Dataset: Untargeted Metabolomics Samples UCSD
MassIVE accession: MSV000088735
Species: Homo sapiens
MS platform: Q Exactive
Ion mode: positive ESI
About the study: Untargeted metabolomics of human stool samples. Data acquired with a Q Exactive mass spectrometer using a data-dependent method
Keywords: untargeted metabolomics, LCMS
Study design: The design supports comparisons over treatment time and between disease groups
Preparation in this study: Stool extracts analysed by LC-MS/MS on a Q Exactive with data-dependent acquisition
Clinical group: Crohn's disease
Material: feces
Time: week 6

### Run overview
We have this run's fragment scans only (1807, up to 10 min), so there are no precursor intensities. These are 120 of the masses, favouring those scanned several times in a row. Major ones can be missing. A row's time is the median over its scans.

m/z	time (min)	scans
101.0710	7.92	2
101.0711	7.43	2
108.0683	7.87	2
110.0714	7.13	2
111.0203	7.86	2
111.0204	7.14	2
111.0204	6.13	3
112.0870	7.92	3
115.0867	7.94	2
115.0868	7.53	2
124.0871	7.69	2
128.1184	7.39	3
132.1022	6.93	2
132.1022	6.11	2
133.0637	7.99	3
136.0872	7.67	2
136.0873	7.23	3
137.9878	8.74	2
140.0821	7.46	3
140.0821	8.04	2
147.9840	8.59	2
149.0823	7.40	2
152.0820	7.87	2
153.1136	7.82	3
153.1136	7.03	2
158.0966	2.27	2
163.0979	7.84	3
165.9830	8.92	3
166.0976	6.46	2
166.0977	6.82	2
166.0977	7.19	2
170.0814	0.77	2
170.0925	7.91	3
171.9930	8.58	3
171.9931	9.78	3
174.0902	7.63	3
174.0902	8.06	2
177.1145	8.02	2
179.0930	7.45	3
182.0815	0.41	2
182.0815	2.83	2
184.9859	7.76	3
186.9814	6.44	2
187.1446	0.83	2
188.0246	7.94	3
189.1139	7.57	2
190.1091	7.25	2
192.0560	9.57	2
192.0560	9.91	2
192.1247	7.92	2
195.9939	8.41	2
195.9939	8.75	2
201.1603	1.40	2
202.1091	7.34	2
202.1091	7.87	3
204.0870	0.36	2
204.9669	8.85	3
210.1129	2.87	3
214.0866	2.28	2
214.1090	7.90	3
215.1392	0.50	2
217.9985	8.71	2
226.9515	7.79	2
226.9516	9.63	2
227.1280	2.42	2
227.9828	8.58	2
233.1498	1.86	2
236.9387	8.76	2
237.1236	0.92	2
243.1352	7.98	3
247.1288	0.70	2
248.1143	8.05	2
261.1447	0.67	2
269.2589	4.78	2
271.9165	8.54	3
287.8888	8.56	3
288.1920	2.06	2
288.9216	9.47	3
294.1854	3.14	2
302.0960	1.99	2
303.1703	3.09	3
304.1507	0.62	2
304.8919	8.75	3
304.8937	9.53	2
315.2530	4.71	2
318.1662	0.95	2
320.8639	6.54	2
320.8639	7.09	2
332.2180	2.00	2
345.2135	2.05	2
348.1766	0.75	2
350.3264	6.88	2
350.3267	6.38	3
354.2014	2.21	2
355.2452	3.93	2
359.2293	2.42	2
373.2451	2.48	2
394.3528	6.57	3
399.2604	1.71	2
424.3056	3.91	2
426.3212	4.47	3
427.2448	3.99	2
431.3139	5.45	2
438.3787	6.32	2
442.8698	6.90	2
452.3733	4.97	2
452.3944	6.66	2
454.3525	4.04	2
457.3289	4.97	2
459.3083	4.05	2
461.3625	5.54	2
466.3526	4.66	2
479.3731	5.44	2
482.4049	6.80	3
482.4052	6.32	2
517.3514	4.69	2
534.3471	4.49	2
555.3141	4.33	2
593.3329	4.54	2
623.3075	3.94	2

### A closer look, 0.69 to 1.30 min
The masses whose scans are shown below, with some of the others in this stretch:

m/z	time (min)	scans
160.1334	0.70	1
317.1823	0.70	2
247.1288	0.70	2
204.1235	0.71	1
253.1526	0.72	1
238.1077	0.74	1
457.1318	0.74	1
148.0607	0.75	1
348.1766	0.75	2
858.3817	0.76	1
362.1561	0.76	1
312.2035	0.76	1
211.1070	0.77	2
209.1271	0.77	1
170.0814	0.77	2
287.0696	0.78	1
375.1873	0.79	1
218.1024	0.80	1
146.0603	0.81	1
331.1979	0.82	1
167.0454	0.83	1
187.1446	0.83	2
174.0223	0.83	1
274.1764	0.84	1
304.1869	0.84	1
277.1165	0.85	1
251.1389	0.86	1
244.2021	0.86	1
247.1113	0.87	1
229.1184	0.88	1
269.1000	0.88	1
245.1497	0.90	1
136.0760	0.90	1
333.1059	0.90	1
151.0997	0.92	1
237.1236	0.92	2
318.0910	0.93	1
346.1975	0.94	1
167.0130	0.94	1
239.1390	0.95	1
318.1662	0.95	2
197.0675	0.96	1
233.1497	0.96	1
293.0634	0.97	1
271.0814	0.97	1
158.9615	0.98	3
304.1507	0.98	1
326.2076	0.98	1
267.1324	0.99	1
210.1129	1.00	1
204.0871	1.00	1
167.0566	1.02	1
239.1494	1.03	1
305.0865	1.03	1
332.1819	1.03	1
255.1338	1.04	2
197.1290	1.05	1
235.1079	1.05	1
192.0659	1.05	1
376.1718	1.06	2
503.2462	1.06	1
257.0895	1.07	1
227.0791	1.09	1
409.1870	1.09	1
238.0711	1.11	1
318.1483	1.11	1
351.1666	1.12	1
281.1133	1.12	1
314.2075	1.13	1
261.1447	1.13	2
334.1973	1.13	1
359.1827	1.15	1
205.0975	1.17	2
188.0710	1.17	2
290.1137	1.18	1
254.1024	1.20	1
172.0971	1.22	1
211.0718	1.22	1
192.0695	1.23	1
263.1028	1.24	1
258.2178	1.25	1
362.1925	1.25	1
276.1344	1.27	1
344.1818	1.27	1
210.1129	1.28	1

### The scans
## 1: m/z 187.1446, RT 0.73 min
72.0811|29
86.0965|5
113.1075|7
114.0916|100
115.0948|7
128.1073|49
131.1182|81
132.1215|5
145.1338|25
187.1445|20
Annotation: Composition C9H19N2O2+; not identified further. Likely class: Carboxylic acids and derivatives.
Annotated peaks:
- 72.0811 = C4H10N+
- 86.0965 = C5H12N+
- 113.1075 = C6H13N2+ (loss of C3H6O2)
- 114.0916 = C6H12NO+ (loss of C3H7NO)
- 128.1073 = C7H14NO+ (loss of C2H5NO)
- 131.1182 = C6H15N2O+ (loss of C3H4O)
- 145.1338 = C7H17N2O+ (loss of C2H2O)
- 187.1445 = C9H19N2O2+ (precursor)

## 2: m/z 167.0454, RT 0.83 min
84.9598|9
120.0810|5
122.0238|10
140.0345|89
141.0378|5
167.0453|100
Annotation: Ion C7H7N2O3+, likely [M+H]+ of C7H6N2O3; structure open. Likely class: Pyridines and derivatives.
Ranked candidates for C7H6N2O3 [M+H]+:
- 6-carbamoylpyridine-2-carboxylic acid, NC(=O)c1cccc(C(=O)O)n1, p=0.12
- 2-carbamoylpyridine-4-carboxylic acid, NC(=O)c1cc(C(=O)O)ccn1, p=0.08
- none of these, p=0.80
Annotated peaks:
- 122.0238 = C6H4NO2+ (loss of CH3NO)
- 140.0345 = C6H6NO3+ (loss of HCN)
- 167.0453 = C7H7N2O3+ (precursor)

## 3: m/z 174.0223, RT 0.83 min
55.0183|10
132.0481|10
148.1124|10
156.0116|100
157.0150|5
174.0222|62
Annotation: Ion C6H8NO3S+, likely [M+H]+ of C6H7NO3S; structure open.
Ranked candidates for C6H7NO3S [M+H]+:
- 2-(1-hydroxyethyl)-1,3-thiazole-4-carboxylic acid, CC(O)c1nc(C(=O)O)cs1, p=0.18
- none of these, p=0.82
Annotated peaks:
- 55.0183 = C3H3O+
- 156.0116 = C6H6NO2S+ (loss of H2O)
- 174.0222 = C6H8NO3S+ (precursor)

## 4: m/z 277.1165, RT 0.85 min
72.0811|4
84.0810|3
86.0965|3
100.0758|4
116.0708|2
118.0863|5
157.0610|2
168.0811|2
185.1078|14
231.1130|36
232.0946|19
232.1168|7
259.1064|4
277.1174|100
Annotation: Ion C12H18N2NaO4+, likely [M+Na]+ of C12H18N2O4; structure open. Likely class: Carboxylic acids and derivatives. This scan alone may not settle the call.
Annotated peaks:
- 72.0811 = C4H10N+
- 84.0810 = C5H10N+
- 86.0965 = C5H12N+
- 100.0758 = C5H10NO+
- 116.0708 = C5H10NO2+
- 118.0863 = C5H12NO2+
- 157.0610 = C6H9N2O3+
- 185.1078 = C12H13N2+
- 232.0946 = C11H15NNaO3+ (loss of CH3NO)
- 259.1064 = C12H16N2NaO3+ (loss of H2O)
- 277.1174 = C12H18N2NaO4+ (precursor)

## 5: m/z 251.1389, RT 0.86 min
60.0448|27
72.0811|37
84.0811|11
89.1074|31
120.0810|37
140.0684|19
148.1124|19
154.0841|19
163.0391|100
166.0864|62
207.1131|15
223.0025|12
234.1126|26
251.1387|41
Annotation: Composition C13H19N2O3+; not identified further. Likely class: Cinnamic acids and derivatives.
Annotated peaks:
- 60.0448 = C2H6NO+
- 72.0811 = C4H10N+
- 84.0811 = C5H10N+
- 89.1074 = C4H13N2+
- 120.0810 = C8H10N+
- 148.1124 = C10H14N+
- 163.0391 = C9H7O3+ (loss of C4H12N2)
- 166.0864 = C9H12NO2+ (loss of C4H7NO)
- 207.1131 = C11H15N2O2+ (loss of C2H4O)
- 234.1126 = C13H16NO3+ (loss of NH3)
- 251.1387 = C13H19N2O3+ (precursor)

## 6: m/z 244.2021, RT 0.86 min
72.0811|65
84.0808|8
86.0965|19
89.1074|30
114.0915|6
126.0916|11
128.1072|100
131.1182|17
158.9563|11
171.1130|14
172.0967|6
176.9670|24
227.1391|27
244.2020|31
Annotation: Ion C12H26N3O2+, likely [M+H]+ of C12H25N3O2; structure open. Likely class: Carboxylic acids and derivatives.
Ranked candidates for C12H25N3O2 [M+H]+:
- CC(=O)NC(CC(C)C)C(=O)NCCCCN (in silico), p=0.09
- CCC(C)C(NC(C)=O)C(=O)NCCCCN (in silico), p=0.05
- none of these, p=0.86
Annotated peaks:
- 72.0811 = C4H10N+
- 84.0808 = C5H10N+
- 86.0965 = C5H12N+
- 89.1074 = C4H13N2+
- 114.0915 = C6H12NO+
- 126.0916 = C7H12NO+
- 128.1072 = C7H14NO+
- 131.1182 = C6H15N2O+
- 171.1130 = C8H15N2O2+ (loss of C4H11N)
- 244.2020 = C12H26N3O2+ (precursor)

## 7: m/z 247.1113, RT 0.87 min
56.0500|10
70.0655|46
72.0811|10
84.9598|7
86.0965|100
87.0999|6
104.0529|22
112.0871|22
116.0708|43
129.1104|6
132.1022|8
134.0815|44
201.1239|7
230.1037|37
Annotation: [M+H]+ of C10H18N2O3S; a weak lead is Methionylproline, CSCCC(N)C(=O)N1CCCC1C(=O)O or something close to it. Likely class: Carboxylic acids and derivatives.
Annotated peaks:
- 56.0500 = C3H6N+
- 70.0655 = C4H8N+
- 72.0811 = C4H10N+
- 86.0965 = C5H12N+
- 104.0529 = C4H10NS+
- 116.0708 = C5H10NO2+
- 132.1022 = C6H14NO2+
- 134.0815 = C5H12NO3+
- 201.1239 = C9H17N2O3+ (loss of CH2S)

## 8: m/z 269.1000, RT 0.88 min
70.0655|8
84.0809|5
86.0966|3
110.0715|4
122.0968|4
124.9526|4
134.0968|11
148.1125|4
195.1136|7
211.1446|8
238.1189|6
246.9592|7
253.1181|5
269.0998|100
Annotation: Low-mass fragments fit 148.1125 C10H14N+, 134.0968 C9H12N+, 122.0968 C8H12N+, 110.0715 C5H8N3+, 86.0966 C5H12N+, 84.0809 C5H10N+, 70.0655 C4H8N+. Commonly read as 110.0715 (histidine immonium), 86.0966 (leucine or isoleucine immonium), 84.0809 (lysine or pipecolate immonium), though other structures fit.

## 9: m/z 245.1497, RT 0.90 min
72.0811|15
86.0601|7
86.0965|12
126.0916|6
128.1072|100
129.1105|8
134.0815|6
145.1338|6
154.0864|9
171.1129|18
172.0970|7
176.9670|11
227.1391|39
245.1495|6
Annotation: Ion C11H21N2O4+, likely [M+H]+ of C11H20N2O4; structure open.
Ranked candidates for C11H20N2O4 [M+H]+:
- CCC(=O)NCCCCNC(=O)CCC(=O)O (in silico), p=0.15
- CC(=O)NCCCCCNC(=O)CCC(=O)O (in silico), p=0.04
- none of these, p=0.81
Annotated peaks:
- 72.0811 = C4H10N+
- 86.0601 = C4H8NO+
- 86.0965 = C5H12N+
- 126.0916 = C7H12NO+
- 128.1072 = C7H14NO+
- 134.0815 = C5H12NO3+
- 145.1338 = C7H17N2O+
- 154.0864 = C8H12NO2+ (loss of C3H9NO2)
- 171.1129 = C8H15N2O2+ (loss of C3H6O2)
- 172.0970 = C8H14NO3+ (loss of C3H7NO)
- 227.1391 = C11H19N2O3+ (loss of H2O)
- 245.1495 = C11H21N2O4+ (precursor)

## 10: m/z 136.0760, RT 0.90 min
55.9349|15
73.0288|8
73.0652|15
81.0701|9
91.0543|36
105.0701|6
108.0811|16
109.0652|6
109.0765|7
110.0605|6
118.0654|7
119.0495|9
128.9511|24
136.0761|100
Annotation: Composition C8H10NO+; not identified further.

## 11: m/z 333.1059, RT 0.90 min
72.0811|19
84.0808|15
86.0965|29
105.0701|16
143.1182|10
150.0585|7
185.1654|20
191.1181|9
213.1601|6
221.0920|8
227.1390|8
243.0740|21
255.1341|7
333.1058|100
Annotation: Low-mass fragments fit 143.1182 C7H15N2O+, 105.0701 C8H9+, 86.0965 C5H12N+, 84.0808 C5H10N+, 72.0811 C4H10N+. Commonly read as 86.0965 (leucine or isoleucine immonium), 84.0808 (lysine or pipecolate immonium), though other structures fit.

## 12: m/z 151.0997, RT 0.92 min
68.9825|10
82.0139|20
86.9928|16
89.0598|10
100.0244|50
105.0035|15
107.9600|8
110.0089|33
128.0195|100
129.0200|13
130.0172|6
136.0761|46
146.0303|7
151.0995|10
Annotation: Low-mass fragments fit 136.0761 C8H10NO+. Commonly read as 136.0761 (tyrosine immonium), though other structures fit.

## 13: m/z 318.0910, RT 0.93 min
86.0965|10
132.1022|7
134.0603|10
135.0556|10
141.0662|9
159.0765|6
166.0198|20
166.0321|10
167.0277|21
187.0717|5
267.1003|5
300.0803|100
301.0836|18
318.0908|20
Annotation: Ion C15H16N3O3S+, likely [M+H]+ of C15H15N3O3S; structure open. Likely class: Benzimidazoles.
Ranked candidates for C15H15N3O3S [M+H]+:
- Cc1c(CSc2nc3ccc(O)cc3[nH]2)[nH]cc(CO)c1=O (in silico), p=0.10
- none of these, p=0.90
Annotated peaks:
- 134.0603 = C8H8NO+
- 135.0556 = C7H7N2O+
- 141.0662 = C6H9N2O2+
- 159.0765 = C6H11N2O3+
- 166.0198 = C7H6N2OS+•
- 166.0321 = C8H8NOS+
- 167.0277 = C7H7N2OS+
- 300.0803 = C15H14N3O2S+ (loss of H2O)
- 318.0908 = C15H16N3O3S+ (precursor)

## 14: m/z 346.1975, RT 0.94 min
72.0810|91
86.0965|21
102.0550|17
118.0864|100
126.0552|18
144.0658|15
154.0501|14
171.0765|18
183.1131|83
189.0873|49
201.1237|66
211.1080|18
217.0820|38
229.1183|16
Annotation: [M+H]+ of C15H27N3O6; a weak lead is Glu-Val-Val, CC(C)C(NC(=O)C(NC(=O)C(N)CCC(=O)O)C(C)C)C(=O)O or something close to it. Likely class: Polypeptides.
Annotated peaks:
- 72.0810 = C4H10N+
- 86.0965 = C5H12N+
- 102.0550 = C4H8NO2+
- 118.0864 = C5H12NO2+
- 126.0552 = C6H8NO2+
- 144.0658 = C6H10NO3+
- 154.0501 = C7H8NO3+
- 171.0765 = C7H11N2O3+
- 183.1131 = C9H15N2O2+
- 189.0873 = C7H13N2O4+
- 201.1237 = C9H17N2O3+
- 211.1080 = C10H15N2O3+
- 217.0820 = C8H13N2O5+
- 229.1183 = C10H17N2O4+

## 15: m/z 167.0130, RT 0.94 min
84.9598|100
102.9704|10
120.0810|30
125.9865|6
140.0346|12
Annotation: Probably not a sample metabolite as such: calcium adduct ion, CaC5H7N2O2+.

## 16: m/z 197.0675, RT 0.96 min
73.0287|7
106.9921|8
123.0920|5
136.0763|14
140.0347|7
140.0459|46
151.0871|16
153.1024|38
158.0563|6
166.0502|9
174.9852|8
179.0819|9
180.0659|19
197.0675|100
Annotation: Ion C7H9N4O3+, likely [M+H]+ of C7H8N4O3; structure open.

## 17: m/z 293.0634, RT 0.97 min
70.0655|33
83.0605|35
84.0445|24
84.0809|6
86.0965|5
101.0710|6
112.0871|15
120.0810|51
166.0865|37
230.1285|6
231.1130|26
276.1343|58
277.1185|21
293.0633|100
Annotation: Low-mass fragments fit 112.0871 C5H10N3+, 101.0710 C4H9N2O+, 86.0965 C5H12N+, 84.0809 C5H10N+, 84.0445 C4H6NO+, 83.0605 C4H7N2+, 70.0655 C4H8N+. Commonly read as 84.0445 (glutamate or glutamine fragment), 70.0655 (proline immonium), though other structures fit.

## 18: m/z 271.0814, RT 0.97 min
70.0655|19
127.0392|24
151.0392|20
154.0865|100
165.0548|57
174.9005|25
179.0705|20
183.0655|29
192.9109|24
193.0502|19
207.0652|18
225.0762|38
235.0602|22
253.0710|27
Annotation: Precursor loses H2O to 253.0710, 2 H2O to 235.0602, CH2O2 to 225.0762, CH2O2 + H2O to 207.0652. Low-mass fragments fit 127.0392 C6H7O3+, 70.0655 C4H8N+. Commonly read as 70.0655 (proline immonium), though other structures fit.

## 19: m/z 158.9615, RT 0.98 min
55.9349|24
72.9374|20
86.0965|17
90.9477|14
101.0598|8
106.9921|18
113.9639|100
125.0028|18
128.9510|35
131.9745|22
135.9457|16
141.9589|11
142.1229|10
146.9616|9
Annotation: Likely salt cluster ion.

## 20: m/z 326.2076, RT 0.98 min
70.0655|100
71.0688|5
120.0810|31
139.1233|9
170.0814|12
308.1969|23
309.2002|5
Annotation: Ion C16H28N3O4+, likely [M+H]+ of C16H27N3O4; structure open.
Ranked candidates for C16H27N3O4 [M+H]+:
- Ile-Pro-Pro, CCC(C)C(N)C(=O)N1CCCC1C(=O)N1CCCC1C(=O)O, p=0.18
- Leu-Pro-Pro, CC(C)CC(N)C(=O)N1CCCC1C(=O)N1CCCC1C(=O)O, p=0.11
- Pro-Ile-Pro, CCC(C)C(NC(=O)C1CCCN1)C(=O)N1CCCC1C(=O)O, p=0.03
- none of these, p=0.68
Annotated peaks:
- 70.0655 = C4H8N+
- 120.0810 = C8H10N+
- 139.1233 = C8H15N2+
- 170.0814 = C8H12NO3+
- 308.1969 = C16H26N3O3+ (loss of H2O)

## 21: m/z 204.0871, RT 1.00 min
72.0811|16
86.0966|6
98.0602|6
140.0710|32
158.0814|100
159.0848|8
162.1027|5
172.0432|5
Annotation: Ion C8H14NO5+, likely [M+H]+ of C8H13NO5; structure open. Likely class: Carboxylic acids and derivatives.
Ranked candidates for C8H13NO5 [M+H]+:
- 2-[(2-carboxyacetyl)amino]-3-methylbutanoic acid, CC(C)C(NC(=O)CC(=O)O)C(=O)O, p=0.45
- N2-Acetyl-aminoadipate, CC(=O)NC(CCCC(=O)O)C(=O)O, p=0.03
- none of these, p=0.52
Annotated peaks:
- 72.0811 = C4H10N+
- 86.0966 = C5H12N+
- 98.0602 = C5H8NO+
- 140.0710 = C7H10NO2+ (loss of CH2O2 + H2O)
- 158.0814 = C7H12NO3+ (loss of CH2O2)

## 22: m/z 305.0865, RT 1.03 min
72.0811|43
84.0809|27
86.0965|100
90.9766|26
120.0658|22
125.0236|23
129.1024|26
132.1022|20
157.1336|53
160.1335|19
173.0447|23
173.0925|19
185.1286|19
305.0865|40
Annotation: Precursor loses C5H8O4 to 173.0447, C6H12O6 to 125.0236. Low-mass fragments fit 173.0925 C7H13N2O3+, 173.0447 C7H9O5+, 125.0236 C6H5O3+, 120.0658 C4H10NO3+, 86.0965 C5H12N+, 84.0809 C5H10N+, 72.0811 C4H10N+. Commonly read as 86.0965 (leucine or isoleucine immonium), 84.0809 (lysine or pipecolate immonium), though other structures fit.

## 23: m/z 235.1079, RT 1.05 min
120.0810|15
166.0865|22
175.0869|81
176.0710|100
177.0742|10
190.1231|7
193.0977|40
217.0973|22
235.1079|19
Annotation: Composition C12H15N2O3+; not identified further.
Annotated peaks:
- 120.0810 = C8H10N+
- 166.0865 = C9H12NO2+ (loss of C3H3NO)
- 175.0869 = C10H11N2O+ (loss of C2H4O2)
- 176.0710 = C10H10NO2+ (loss of C2H5NO)
- 193.0977 = C10H13N2O2+ (loss of C2H2O)
- 217.0973 = C12H13N2O2+ (loss of H2O)
- 235.1079 = C12H15N2O3+ (precursor)

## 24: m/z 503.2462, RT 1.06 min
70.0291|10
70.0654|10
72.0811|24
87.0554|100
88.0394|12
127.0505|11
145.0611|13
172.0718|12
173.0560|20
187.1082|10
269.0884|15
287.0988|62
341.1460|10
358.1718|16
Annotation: Ion C20H35N6O9+, likely [M+H]+ of C20H34N6O9; structure open.
Annotated peaks:
- 70.0291 = C3H4NO+
- 70.0654 = C4H8N+
- 72.0811 = C4H10N+
- 87.0554 = C3H7N2O+
- 88.0394 = C3H6NO2+
- 127.0505 = C5H7N2O2+
- 145.0611 = C5H9N2O3+
- 172.0718 = C6H10N3O3+
- 173.0560 = C6H9N2O4+
- 187.1082 = C8H15N2O3+
- 269.0884 = C10H13N4O5+
- 287.0988 = C10H15N4O6+
- 341.1460 = C14H21N4O6+
- 358.1718 = C14H24N5O6+

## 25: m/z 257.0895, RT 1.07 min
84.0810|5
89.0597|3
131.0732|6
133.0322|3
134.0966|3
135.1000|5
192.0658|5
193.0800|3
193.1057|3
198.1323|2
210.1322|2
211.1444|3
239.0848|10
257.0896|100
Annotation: Composition C12H14N2NaO3+; not identified further. This ion alone may not settle the call.

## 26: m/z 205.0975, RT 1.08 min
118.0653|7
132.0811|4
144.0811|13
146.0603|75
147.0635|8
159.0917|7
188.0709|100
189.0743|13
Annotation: Level 2: Tryptophan | C11H12N2O2 | [M+H]+ | NC(Cc1c[nH]c2ccccc12)C(=O)O Alternative with the same formula: O=C(O)CNCc1c[nH]c2ccccc12.
Annotated peaks:
- 118.0653 = C8H8N+ (loss of C3H5NO2)
- 132.0811 = C9H10N+ (loss of C2H3NO2)
- 144.0811 = C10H10N+ (loss of CH3NO2)
- 146.0603 = C9H8NO+ (loss of C2H5NO)
- 159.0917 = C10H11N2+ (loss of CH2O2)
- 188.0709 = C11H10NO2+ (loss of NH3)

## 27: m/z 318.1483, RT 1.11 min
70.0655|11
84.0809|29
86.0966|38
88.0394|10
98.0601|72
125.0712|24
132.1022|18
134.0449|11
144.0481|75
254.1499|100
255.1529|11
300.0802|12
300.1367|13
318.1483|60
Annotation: Candidate ion formulas, none certain: C13H24N3O4S+, score 0.68. The first would be C13H23N3O4S as [M+H]+. Assuming C13H24N3O4S+: fragments: 254.1499 C12H20N3O3+, 144.0481 C6H10NOS+, 134.0449 C4H8NO4+, 132.1022 C6H14NO2+, 125.0712 C6H9N2O+, 98.0601 C5H8NO+, 88.0394 C3H6NO2+, 86.0966 C5H12N+, 84.0809 C5H10N+, 70.0655 C4H8N+.

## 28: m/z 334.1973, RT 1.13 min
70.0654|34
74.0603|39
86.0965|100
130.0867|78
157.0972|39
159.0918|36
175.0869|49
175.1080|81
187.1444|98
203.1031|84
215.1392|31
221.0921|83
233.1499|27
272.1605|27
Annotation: Ion C14H28N3O6+, likely [M+H]+ of C14H27N3O6; structure open.
Annotated peaks:
- 70.0654 = C4H8N+
- 74.0603 = C3H8NO+
- 86.0965 = C5H12N+
- 130.0867 = C6H12NO2+
- 157.0972 = C7H13N2O2+
- 159.0918 = C10H11N2+
- 175.0869 = C10H11N2O+
- 175.1080 = C7H15N2O3+
- 187.1444 = C9H19N2O2+
- 203.1031 = C8H15N2O4+
- 215.1392 = C10H19N2O3+
- 221.0921 = C11H13N2O3+
- 233.1499 = C10H21N2O4+
- 272.1605 = C12H22N3O4+ (loss of C2H6O2)

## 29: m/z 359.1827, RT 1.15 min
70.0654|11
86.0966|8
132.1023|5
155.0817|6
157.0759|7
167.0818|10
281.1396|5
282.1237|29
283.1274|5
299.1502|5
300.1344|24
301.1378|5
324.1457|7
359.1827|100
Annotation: Ion C17H23N6O3+, likely [M+H]+ of C17H22N6O3; structure open.
Ranked candidates for C17H22N6O3 [M+H]+:
- NC(N)=NCCCC1NC(=O)C2CC3(O)c4ccccc4NC3N2C1=O, p=0.49
- none of these, p=0.51
Annotated peaks:
- 70.0654 = C4H8N+
- 86.0966 = C5H12N+
- 132.1023 = C6H14NO2+
- 155.0817 = C7H11N2O2+
- 157.0759 = C10H9N2+
- 167.0818 = C8H11N2O2+
- 281.1396 = C16H17N4O+ (loss of CH6N2O2)
- 282.1237 = C16H16N3O2+ (loss of CH7N3O)
- 299.1502 = C16H19N4O2+ (loss of CH4N2O)
- 300.1344 = C16H18N3O3+ (loss of CH5N3)
- 324.1457 = C17H18N5O2+ (loss of H2O + NH3)
- 359.1827 = C17H23N6O3+ (precursor)

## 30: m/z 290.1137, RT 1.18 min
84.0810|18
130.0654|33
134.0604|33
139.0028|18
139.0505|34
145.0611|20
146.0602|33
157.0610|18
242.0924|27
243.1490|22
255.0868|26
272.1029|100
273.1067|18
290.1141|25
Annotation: Ion C14H16N3O4+, likely [M+H]+ of C14H15N3O4; structure open. Likely class: Indoles and derivatives.
Ranked candidates for C14H15N3O4 [M+H]+:
- O=C1NC(CO)C(=O)N2C1CC1(O)c3ccccc3NC21, p=0.38
- none of these, p=0.62
Annotated peaks:
- 84.0810 = C5H10N+
- 130.0654 = C9H8N+
- 134.0604 = C8H8NO+
- 139.0505 = C6H7N2O2+
- 145.0611 = C5H9N2O3+
- 146.0602 = C9H8NO+
- 157.0610 = C6H9N2O3+
- 242.0924 = C13H12N3O2+ (loss of CH4O2)
- 272.1029 = C14H14N3O3+ (loss of H2O)
- 290.1141 = C14H16N3O4+ (precursor)

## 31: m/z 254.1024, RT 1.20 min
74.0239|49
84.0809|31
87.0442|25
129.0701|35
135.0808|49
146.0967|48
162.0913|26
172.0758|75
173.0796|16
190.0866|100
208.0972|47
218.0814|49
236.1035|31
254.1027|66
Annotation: Ion C12H16NO5+, likely [M+H]+ of C12H15NO5; structure open.
Ranked candidates for C12H15NO5 [M+H]+:
- 4-amino-2-benzyl-2-hydroxypentanedioic acid, NC(CC(O)(Cc1ccccc1)C(=O)O)C(=O)O, p=0.19
- none of these, p=0.81
Annotated peaks:
- 74.0239 = C2H4NO2+
- 84.0809 = C5H10N+
- 87.0442 = C4H7O2+
- 129.0701 = C10H9+
- 135.0808 = C9H11O+
- 146.0967 = C10H12N+
- 162.0913 = C10H12NO+ (loss of C2H4O4)
- 172.0758 = C11H10NO+
- 190.0866 = C11H12NO2+ (loss of CH2O2 + H2O)
- 208.0972 = C11H14NO3+ (loss of CH2O2)
- 218.0814 = C12H12NO3+ (loss of 2 H2O)
- 254.1027 = C12H16NO5+ (precursor)

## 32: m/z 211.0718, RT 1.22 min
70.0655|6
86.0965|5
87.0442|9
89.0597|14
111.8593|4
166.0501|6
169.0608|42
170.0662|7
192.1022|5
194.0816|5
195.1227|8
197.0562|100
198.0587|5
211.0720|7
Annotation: Ion C9H11N2O4+, likely [M+H]+ of C9H10N2O4; structure open.
Annotated peaks:
- 70.0655 = C4H8N+
- 87.0442 = C4H7O2+
- 166.0501 = C8H8NO3+ (loss of CH3NO)
- 169.0608 = C7H9N2O3+ (loss of C2H2O)
- 197.0562 = C8H9N2O4+ (loss of CH2)
- 211.0720 = C9H11N2O4+ (precursor)

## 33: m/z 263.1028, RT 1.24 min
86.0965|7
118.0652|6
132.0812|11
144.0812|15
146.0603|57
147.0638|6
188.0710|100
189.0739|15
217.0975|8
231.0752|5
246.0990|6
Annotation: Ion C13H15N2O4+, likely [M+H]+ of C13H14N2O4; structure open. Likely class: Indoles and derivatives.
Annotated peaks:
- 118.0652 = C8H8N+
- 132.0812 = C9H10N+
- 144.0812 = C10H10N+
- 146.0603 = C9H8NO+
- 188.0710 = C11H10NO2+ (loss of C2H5NO2)
- 217.0975 = C12H13N2O2+ (loss of CH2O2)

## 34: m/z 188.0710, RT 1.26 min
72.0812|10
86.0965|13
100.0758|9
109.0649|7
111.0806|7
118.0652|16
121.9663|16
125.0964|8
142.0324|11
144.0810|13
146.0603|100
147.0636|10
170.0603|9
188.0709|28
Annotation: Comes out with scan 26, and the two masses fit one molecule, C11H12N2O2, as [M+H]+ there and [M+H-NH3]+ here. The ion is then C11H10NO2+.
Annotated peaks:
- 118.0652 = C8H8N+ (loss of C3H2O2)
- 144.0810 = C10H10N+ (loss of CO2)
- 146.0603 = C9H8NO+ (loss of C2H2O)
- 170.0603 = C11H8NO+ (loss of H2O)
- 188.0709 = C11H10NO2+ (precursor)

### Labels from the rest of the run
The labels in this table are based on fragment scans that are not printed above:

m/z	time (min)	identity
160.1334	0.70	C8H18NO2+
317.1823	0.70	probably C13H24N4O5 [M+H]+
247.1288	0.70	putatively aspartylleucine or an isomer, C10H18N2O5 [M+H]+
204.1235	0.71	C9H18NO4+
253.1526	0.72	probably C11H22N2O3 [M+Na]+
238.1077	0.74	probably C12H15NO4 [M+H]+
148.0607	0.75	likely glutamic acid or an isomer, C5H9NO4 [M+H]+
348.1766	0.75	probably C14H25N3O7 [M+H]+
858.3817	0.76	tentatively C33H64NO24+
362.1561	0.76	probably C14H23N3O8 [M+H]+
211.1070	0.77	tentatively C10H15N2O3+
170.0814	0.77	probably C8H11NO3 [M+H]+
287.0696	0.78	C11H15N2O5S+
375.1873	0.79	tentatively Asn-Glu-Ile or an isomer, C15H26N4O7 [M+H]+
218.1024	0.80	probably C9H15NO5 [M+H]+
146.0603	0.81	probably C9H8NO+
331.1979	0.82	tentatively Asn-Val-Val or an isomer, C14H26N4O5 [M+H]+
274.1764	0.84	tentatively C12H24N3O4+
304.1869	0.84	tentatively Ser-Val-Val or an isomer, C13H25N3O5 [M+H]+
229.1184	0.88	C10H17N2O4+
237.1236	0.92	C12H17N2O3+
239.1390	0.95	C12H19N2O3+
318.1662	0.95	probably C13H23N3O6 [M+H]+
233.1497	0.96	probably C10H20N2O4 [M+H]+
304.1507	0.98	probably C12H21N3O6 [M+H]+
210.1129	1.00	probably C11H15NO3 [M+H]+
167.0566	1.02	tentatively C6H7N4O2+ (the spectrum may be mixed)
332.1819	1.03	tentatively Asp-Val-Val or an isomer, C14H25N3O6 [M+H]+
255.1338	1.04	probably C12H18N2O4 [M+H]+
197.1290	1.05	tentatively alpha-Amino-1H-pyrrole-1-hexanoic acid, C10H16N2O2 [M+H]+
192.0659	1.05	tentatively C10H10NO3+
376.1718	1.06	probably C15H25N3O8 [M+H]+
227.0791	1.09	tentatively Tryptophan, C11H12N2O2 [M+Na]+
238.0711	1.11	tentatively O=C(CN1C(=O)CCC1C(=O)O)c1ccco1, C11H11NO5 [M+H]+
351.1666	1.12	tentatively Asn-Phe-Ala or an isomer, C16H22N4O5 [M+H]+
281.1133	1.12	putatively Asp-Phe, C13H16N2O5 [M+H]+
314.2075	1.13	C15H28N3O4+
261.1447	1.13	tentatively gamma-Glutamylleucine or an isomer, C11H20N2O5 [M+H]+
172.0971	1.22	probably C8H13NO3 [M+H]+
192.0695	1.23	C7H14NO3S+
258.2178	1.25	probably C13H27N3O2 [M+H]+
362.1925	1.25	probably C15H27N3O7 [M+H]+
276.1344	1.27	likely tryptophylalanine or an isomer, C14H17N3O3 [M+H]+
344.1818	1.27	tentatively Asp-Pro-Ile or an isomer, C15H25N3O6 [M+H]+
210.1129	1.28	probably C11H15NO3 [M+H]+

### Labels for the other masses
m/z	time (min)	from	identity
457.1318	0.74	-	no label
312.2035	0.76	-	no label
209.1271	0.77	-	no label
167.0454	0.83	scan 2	probably C7H6N2O3 [M+H]+
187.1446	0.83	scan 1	C9H19N2O2+
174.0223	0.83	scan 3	probably C6H7NO3S [M+H]+
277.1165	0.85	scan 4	probably C12H18N2O4 [M+Na]+
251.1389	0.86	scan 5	C13H19N2O3+
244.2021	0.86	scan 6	probably C12H25N3O2 [M+H]+
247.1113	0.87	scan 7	tentatively Methionylproline or an isomer, C10H18N2O3S [M+H]+
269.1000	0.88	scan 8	no label
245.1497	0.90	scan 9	probably C11H20N2O4 [M+H]+
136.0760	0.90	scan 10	probably C8H10NO+
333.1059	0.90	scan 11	no label
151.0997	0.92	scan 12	no label
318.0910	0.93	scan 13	probably C15H15N3O3S [M+H]+
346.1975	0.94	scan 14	tentatively Glu-Val-Val or an isomer, C15H27N3O6 [M+H]+
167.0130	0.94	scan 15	probably a calcium adduct ion
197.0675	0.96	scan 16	probably C7H8N4O3 [M+H]+
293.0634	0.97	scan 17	no label
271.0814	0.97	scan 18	no label
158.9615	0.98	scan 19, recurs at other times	probably a salt cluster ion (perhaps background, or a peak's tail)
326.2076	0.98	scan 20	probably C16H27N3O4 [M+H]+
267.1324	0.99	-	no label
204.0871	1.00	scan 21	probably C8H13NO5 [M+H]+
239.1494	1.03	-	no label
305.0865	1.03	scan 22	no label
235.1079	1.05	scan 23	C12H15N2O3+
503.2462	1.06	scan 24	probably C20H34N6O9 [M+H]+
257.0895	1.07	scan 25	probably C12H14N2NaO3+
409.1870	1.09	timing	probably [2M+H]+ of the molecule that gives 205.0975 (putatively Tryptophan or an isomer)
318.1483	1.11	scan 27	no label
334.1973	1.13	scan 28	probably C14H27N3O6 [M+H]+
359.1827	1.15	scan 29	probably C17H22N6O3 [M+H]+
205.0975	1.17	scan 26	putatively Tryptophan or an isomer, C11H12N2O2 [M+H]+
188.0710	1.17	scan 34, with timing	probably [M+H-NH3]+ of the molecule that gives 205.0975 (putatively Tryptophan or an isomer)
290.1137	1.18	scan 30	probably C14H15N3O4 [M+H]+
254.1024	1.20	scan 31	probably C12H15NO5 [M+H]+
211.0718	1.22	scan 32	probably C9H10N2O4 [M+H]+
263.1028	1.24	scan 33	probably C13H14N2O4 [M+H]+

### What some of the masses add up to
- At 1.17 min, 3 masses probably come from one molecule, putatively Tryptophan or an isomer (C11H12N2O2): 205.0975 [M+H]+, 409.1870 [2M+H]+ and 188.0710 [M+H-NH3]+.